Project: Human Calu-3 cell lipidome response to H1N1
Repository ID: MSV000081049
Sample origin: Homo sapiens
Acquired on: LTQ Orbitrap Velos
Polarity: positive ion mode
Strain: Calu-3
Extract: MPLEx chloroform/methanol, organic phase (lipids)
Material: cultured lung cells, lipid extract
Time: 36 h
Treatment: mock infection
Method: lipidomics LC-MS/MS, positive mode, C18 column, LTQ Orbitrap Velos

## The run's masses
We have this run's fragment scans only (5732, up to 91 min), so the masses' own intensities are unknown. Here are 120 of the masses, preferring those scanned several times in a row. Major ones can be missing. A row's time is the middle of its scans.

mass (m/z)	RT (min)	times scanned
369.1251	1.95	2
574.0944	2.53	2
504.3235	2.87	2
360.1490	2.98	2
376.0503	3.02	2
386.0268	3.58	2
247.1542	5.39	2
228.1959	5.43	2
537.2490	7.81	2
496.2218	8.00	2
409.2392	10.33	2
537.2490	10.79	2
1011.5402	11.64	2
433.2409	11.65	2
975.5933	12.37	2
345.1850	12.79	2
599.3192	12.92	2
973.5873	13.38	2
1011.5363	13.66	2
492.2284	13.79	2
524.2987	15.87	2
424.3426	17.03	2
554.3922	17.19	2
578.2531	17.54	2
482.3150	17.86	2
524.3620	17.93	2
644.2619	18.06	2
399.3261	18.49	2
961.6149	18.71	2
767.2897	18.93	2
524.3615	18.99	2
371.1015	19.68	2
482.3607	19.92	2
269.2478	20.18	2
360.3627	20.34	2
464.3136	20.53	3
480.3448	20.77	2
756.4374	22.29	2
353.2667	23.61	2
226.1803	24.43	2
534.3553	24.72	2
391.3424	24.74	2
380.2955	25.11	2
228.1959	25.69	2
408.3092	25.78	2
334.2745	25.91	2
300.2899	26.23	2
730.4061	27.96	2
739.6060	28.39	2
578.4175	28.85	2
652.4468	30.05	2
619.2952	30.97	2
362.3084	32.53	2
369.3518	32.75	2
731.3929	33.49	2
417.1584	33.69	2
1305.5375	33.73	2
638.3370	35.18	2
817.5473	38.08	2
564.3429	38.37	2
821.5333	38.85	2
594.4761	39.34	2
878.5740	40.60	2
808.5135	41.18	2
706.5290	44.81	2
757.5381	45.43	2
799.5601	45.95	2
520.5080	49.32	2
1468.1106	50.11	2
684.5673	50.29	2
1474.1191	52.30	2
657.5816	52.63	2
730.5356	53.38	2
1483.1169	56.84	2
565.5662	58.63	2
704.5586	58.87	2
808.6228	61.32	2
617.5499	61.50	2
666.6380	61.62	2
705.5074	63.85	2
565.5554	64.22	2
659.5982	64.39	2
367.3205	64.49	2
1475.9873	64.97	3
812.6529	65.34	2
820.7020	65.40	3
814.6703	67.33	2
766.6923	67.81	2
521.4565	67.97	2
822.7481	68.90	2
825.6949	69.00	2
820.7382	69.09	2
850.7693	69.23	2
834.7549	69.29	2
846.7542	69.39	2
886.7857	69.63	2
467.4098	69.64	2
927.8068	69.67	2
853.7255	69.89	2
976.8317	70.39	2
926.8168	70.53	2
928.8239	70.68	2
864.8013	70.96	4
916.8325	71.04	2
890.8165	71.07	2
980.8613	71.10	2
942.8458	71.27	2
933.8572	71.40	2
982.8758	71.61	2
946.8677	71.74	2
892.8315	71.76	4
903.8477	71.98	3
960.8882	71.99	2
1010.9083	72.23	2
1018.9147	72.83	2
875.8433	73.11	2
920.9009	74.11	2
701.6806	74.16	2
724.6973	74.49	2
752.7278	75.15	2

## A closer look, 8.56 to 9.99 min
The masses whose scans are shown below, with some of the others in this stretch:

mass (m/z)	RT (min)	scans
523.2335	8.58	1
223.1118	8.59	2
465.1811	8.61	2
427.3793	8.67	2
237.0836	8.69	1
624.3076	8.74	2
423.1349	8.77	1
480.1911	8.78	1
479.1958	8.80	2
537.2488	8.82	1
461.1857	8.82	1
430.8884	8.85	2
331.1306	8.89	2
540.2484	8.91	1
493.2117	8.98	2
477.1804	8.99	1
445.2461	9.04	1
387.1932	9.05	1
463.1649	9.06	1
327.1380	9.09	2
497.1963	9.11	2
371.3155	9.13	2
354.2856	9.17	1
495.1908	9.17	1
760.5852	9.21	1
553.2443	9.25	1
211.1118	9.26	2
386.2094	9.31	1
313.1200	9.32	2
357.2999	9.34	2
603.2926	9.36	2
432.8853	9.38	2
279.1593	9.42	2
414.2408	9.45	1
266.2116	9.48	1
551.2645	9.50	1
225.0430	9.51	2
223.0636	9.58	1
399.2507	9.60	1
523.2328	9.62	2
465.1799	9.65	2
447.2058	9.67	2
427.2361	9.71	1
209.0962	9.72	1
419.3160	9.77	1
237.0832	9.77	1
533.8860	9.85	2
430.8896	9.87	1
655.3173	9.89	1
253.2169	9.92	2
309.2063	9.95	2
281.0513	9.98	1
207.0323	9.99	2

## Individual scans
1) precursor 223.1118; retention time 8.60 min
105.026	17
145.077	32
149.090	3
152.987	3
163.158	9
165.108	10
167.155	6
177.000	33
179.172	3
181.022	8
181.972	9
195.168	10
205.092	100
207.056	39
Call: The ion is C16H15O+. This scan alone may not settle the call. Some main peaks are unassigned, so the spectrum may be mixed.

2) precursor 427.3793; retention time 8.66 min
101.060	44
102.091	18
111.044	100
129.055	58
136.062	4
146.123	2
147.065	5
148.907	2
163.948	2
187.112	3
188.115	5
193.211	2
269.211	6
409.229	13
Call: C26H51O4+; most likely C26H50O4 as [M+H]+. No structure assigned. Likely class: Fatty Acyls.
Peak assignments: m/z 269.211 C16H29O3+; m/z 147.065 C6H11O4+; m/z 129.055 C6H9O3+; m/z 111.044 C6H7O2+; m/z 101.060 C5H9O2+
Candidates for C26H50O4 [M+H]+, with the chance of each: bis(8-methylnonyl) hexanedioate, CC(C)CCCCCCCOC(=O)CCCCC(=O)OCCCCCCCC(C)C, p=0.21; didecyl hexanedioate, CCCCCCCCCCOC(=O)CCCCC(=O)OCCCCCCCCCC, p=0.08; bis(5-methyl-2-propan-2-ylhexyl) hexanedioate, CC(C)CCC(COC(=O)CCCCC(=O)OCC(CCC(C)C)C(C)C)C(C)C, p=0.03; none of these, p=0.68

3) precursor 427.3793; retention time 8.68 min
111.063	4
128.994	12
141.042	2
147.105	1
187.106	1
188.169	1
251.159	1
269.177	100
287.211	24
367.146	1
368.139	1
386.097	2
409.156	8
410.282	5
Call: The ion is C26H51O4+. This scan alone may not settle the call. Some main peaks are unassigned, so the spectrum may be mixed.

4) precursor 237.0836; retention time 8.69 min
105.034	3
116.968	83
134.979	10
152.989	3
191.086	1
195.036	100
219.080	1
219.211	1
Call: Likely inorganic or metal-containing ion.

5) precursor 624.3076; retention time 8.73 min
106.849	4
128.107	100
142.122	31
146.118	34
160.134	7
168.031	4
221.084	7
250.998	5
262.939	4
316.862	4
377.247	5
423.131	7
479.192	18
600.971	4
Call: Fragments with one fitting formula: 146.118 C7H16NO2+, 142.122 C8H16NO+, 128.107 C7H14NO+.

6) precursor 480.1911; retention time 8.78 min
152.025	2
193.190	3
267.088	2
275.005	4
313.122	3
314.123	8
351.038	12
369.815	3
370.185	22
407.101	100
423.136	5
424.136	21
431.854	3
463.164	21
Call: Losses from the precursor: NH3 to 463.164.

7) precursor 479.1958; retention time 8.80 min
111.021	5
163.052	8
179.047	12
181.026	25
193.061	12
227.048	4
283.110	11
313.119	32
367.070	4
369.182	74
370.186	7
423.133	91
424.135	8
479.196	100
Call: Best ion formula, uncertain: C21H37O8P2+.
Peak assignments: m/z 479.196 C21H37O8P2+ precursor; m/z 423.133 C17H29O8P2+ (C4H8 lost); m/z 369.182 C19H30O5P+; m/z 367.070 C13H21O8P2+; m/z 313.119 C15H22O5P+; m/z 283.110 C14H20O4P+; m/z 227.048 C10H12O4P+; m/z 193.061 C7H14O4P+; m/z 181.026 C5H10O5P+; m/z 179.047 C6H12O4P+; m/z 163.052 C6H12O3P+; m/z 111.021 C2H8O3P+

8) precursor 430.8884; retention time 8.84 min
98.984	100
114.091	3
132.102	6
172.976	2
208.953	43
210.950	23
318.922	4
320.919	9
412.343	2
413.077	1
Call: Likely inorganic or metal-containing ion.

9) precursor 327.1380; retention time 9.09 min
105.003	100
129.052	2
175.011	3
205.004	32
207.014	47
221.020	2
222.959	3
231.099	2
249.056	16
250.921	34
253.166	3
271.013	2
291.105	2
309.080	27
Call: The ion is C23H19O2+. This scan alone may not settle the call. Some main peaks are unassigned, so the spectrum may be mixed.

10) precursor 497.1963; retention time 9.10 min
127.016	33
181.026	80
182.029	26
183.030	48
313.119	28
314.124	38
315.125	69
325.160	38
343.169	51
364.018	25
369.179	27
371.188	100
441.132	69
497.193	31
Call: No confident match or formula.

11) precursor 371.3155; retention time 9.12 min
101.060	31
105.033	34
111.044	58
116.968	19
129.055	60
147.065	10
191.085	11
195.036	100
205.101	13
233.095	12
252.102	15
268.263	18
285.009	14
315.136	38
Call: The ion is C22H43O4+.

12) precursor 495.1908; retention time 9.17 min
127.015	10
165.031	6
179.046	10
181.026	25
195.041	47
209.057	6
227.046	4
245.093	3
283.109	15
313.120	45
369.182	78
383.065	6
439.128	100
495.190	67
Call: Losses from the precursor: C4H8 to 439.128. Ranked ion formulas (unconfirmed): C21H37O9P2+, score 0.78. If right, neutral C21H36O9P2, [M+H]+. Under C21H37O9P2+: fragment formulas: 439.128 C17H29O9P2+, 383.065 C13H21O9P2+, 369.182 C19H30O5P+, 313.120 C15H22O5P+, 283.109 C14H20O4P+, 209.057 C7H14O5P+, 195.041 C6H12O5P+, 181.026 C5H10O5P+, 179.046 C6H12O4P+, 165.031 C5H10O4P+, 127.015 C2H8O4P+.

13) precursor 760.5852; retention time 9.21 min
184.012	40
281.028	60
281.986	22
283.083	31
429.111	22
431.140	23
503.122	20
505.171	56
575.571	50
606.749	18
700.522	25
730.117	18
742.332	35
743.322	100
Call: Best ion formula, uncertain: C42H83NO8P+. Some main peaks are unassigned, so the spectrum may be mixed.

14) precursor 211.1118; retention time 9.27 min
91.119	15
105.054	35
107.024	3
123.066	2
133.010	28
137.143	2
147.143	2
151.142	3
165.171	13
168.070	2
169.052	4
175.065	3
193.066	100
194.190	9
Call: The ion is C15H15O+. This scan alone may not settle the call. Some main peaks are unassigned, so the spectrum may be mixed.

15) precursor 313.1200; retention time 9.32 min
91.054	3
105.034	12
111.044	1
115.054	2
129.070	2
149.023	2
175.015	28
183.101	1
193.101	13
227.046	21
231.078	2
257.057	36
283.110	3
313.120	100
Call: Losses from the precursor: C4H8 to 257.057. Fragments with one fitting formula: 129.070 C10H9+, 115.054 C9H7+, 91.054 C7H7+. Ranked ion formulas (unconfirmed): C15H22O5P+, score 0.47; C16H22ClO4+, score 0.30.

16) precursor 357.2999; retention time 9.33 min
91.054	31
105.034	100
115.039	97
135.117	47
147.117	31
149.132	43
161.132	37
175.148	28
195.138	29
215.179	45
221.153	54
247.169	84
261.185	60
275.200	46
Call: Best ion formula, uncertain: C21H41O4+.
Peak assignments: m/z 195.138 C12H19O2+; m/z 175.148 C13H19+; m/z 161.132 C12H17+; m/z 149.132 C11H17+; m/z 147.117 C11H15+; m/z 135.117 C10H15+; m/z 115.039 C5H7O3+; m/z 105.034 C7H5O+; m/z 91.054 C7H7+

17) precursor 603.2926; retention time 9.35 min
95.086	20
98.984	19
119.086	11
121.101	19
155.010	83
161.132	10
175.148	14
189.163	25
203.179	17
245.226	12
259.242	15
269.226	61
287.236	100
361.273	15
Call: Best ion formula, uncertain: C29H48O11P+.
Peak assignments: m/z 361.273 C23H37O3+; m/z 287.236 C20H31O+; m/z 269.226 C20H29+; m/z 259.242 C19H31+; m/z 245.226 C18H29+; m/z 203.179 C15H23+; m/z 189.163 C14H21+; m/z 175.148 C13H19+; m/z 161.132 C12H17+; m/z 155.010 C3H8O5P+; m/z 121.101 C9H13+; m/z 119.086 C9H11+; m/z 98.984 H4O4P+; m/z 95.086 C7H11+

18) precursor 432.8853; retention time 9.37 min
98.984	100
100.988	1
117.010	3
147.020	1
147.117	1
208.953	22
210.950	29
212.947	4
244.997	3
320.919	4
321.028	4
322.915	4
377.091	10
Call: Likely inorganic or metal-containing ion.

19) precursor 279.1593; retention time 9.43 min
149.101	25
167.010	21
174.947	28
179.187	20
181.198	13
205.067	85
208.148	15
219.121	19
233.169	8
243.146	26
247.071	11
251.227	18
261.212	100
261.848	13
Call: Best ion formula, uncertain: C16H23O4+. This scan alone may not settle the call. Some main peaks are unassigned, so the spectrum may be mixed.

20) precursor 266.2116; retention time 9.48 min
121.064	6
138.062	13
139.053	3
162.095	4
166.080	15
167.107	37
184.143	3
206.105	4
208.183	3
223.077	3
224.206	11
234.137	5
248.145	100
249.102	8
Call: Best ion formula, uncertain: C16H28NO2+. Some main peaks are unassigned, so the spectrum may be mixed.

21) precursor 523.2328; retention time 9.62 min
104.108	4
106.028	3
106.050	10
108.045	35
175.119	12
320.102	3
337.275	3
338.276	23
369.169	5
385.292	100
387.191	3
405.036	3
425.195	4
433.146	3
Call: Fragments with one fitting formula: 108.045 C6H6NO+, 106.050 C3H8NO3+.

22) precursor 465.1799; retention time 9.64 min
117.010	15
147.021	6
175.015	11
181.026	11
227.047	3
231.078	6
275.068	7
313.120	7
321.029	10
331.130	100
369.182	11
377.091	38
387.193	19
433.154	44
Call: Losses from the precursor: CH4O to 433.154. Ranked ion formulas (unconfirmed): C20H35O8P2+, score 0.62. If right, neutral C20H34O8P2, [M+H]+. Under C20H35O8P2+: fragments: 433.154 C19H31O7P2+, 377.091 C15H23O7P2+, 369.182 C19H30O5P+, 321.029 C11H15O7P2+, 313.120 C15H22O5P+, 231.078 C10H16O4P+, 181.026 C5H10O5P+, 175.015 C6H8O4P+, 147.021 C5H8O3P+.

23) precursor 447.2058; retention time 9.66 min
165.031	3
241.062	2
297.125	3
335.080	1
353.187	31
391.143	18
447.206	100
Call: Losses from the precursor: C4H8 to 391.143. Ranked ion formulas (unconfirmed): C21H37O6P2+, score 0.37.

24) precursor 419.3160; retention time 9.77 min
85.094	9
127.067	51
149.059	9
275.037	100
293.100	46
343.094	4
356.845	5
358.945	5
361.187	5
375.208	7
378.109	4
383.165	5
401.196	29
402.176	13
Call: Best ion formula, uncertain: C26H43O4+. Some main peaks are unassigned, so the spectrum may be mixed.

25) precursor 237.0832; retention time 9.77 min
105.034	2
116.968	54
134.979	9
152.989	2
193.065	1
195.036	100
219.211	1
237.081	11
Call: Likely inorganic or metal-containing ion.

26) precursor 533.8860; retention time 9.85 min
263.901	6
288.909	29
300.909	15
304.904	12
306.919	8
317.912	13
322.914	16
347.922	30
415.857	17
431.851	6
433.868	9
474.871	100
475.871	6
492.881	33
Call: Likely inorganic or metal-containing ion.

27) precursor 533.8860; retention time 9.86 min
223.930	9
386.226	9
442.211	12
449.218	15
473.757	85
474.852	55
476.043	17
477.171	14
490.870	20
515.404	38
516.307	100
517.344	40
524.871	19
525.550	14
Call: Likely inorganic or metal-containing ion. This scan alone may not settle the call.

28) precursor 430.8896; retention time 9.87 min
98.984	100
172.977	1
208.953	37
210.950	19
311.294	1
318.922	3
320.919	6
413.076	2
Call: Likely inorganic or metal-containing ion.

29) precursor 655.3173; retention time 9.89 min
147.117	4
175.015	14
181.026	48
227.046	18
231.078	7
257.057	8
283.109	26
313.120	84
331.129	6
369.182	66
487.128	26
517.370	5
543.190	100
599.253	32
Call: Losses from the precursor: C4H8 to 599.253. Ranked ion formulas (unconfirmed): C40H44N2NaO5+, score 0.15.

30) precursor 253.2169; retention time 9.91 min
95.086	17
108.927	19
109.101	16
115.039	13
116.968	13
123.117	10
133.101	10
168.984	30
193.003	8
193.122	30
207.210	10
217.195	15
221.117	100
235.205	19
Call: Losses from the precursor: 2 H2O to 217.195. Fragments with one fitting formula: 123.117 C9H15+, 109.101 C8H13+, 95.086 C7H11+.

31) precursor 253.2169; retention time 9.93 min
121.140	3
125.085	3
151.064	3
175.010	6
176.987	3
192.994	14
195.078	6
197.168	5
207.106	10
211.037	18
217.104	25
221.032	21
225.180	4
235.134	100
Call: Best ion formula, uncertain: C16H29O2+. This scan alone may not settle the call. Some main peaks are unassigned, so the spectrum may be mixed.

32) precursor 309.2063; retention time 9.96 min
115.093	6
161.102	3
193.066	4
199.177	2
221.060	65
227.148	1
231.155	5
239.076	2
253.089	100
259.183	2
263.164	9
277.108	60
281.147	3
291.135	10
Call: The ion is C18H29O4+. This scan alone may not settle the call. Some main peaks are unassigned, so the spectrum may be mixed.

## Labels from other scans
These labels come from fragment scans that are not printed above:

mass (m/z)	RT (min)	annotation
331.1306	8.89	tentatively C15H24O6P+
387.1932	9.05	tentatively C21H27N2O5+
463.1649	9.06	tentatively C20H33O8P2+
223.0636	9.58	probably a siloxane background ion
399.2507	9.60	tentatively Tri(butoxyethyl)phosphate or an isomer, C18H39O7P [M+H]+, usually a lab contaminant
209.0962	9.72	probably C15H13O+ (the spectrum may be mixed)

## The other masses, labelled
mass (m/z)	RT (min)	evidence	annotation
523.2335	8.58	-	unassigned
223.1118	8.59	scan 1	probably C16H15O+ (the spectrum may be mixed)
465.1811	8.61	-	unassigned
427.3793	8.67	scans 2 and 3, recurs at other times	probably C26H50O4 [M+H]+ (perhaps background, or a peak's tail)
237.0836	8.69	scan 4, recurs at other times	probably an inorganic or metal-containing ion (perhaps background, or a peak's tail)
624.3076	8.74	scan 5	unassigned
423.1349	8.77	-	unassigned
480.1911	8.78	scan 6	unassigned
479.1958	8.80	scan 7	tentatively C21H37O8P2+
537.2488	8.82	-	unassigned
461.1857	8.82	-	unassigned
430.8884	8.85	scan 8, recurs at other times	probably an inorganic or metal-containing ion (perhaps background, or a peak's tail)
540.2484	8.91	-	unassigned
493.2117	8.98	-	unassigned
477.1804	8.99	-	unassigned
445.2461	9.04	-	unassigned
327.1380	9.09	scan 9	probably C23H19O2+ (the spectrum may be mixed)
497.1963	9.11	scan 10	unassigned
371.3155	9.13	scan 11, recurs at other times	probably C22H43O4+ (perhaps background, or a peak's tail)
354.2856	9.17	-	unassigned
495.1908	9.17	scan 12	unassigned
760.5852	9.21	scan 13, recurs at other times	tentatively C42H83NO8P+ (the spectrum may be mixed) (perhaps background, or a peak's tail)
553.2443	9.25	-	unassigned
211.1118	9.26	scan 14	probably C15H15O+ (the spectrum may be mixed)
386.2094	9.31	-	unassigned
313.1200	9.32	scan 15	unassigned
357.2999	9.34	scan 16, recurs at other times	tentatively C21H41O4+ (perhaps background, or a peak's tail)
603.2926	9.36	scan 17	tentatively C29H48O11P+
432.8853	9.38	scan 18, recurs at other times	probably an inorganic or metal-containing ion (perhaps background, or a peak's tail)
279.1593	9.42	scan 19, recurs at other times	tentatively C16H23O4+ (the spectrum may be mixed) (perhaps background, or a peak's tail)
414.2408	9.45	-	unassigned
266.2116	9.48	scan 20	tentatively C16H28NO2+ (the spectrum may be mixed)
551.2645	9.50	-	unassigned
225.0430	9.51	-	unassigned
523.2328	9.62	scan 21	unassigned
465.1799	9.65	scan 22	unassigned
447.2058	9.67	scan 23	unassigned
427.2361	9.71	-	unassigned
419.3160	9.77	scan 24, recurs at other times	tentatively C26H43O4+ (the spectrum may be mixed) (perhaps background, or a peak's tail)
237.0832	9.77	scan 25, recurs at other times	probably an inorganic or metal-containing ion (perhaps background, or a peak's tail)
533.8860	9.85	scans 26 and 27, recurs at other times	probably an inorganic or metal-containing ion (perhaps background, or a peak's tail)
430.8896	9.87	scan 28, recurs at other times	probably an inorganic or metal-containing ion (perhaps background, or a peak's tail)
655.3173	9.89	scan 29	unassigned
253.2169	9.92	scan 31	tentatively C16H29O2+ (the spectrum may be mixed)
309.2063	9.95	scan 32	probably C18H29O4+ (the spectrum may be mixed)
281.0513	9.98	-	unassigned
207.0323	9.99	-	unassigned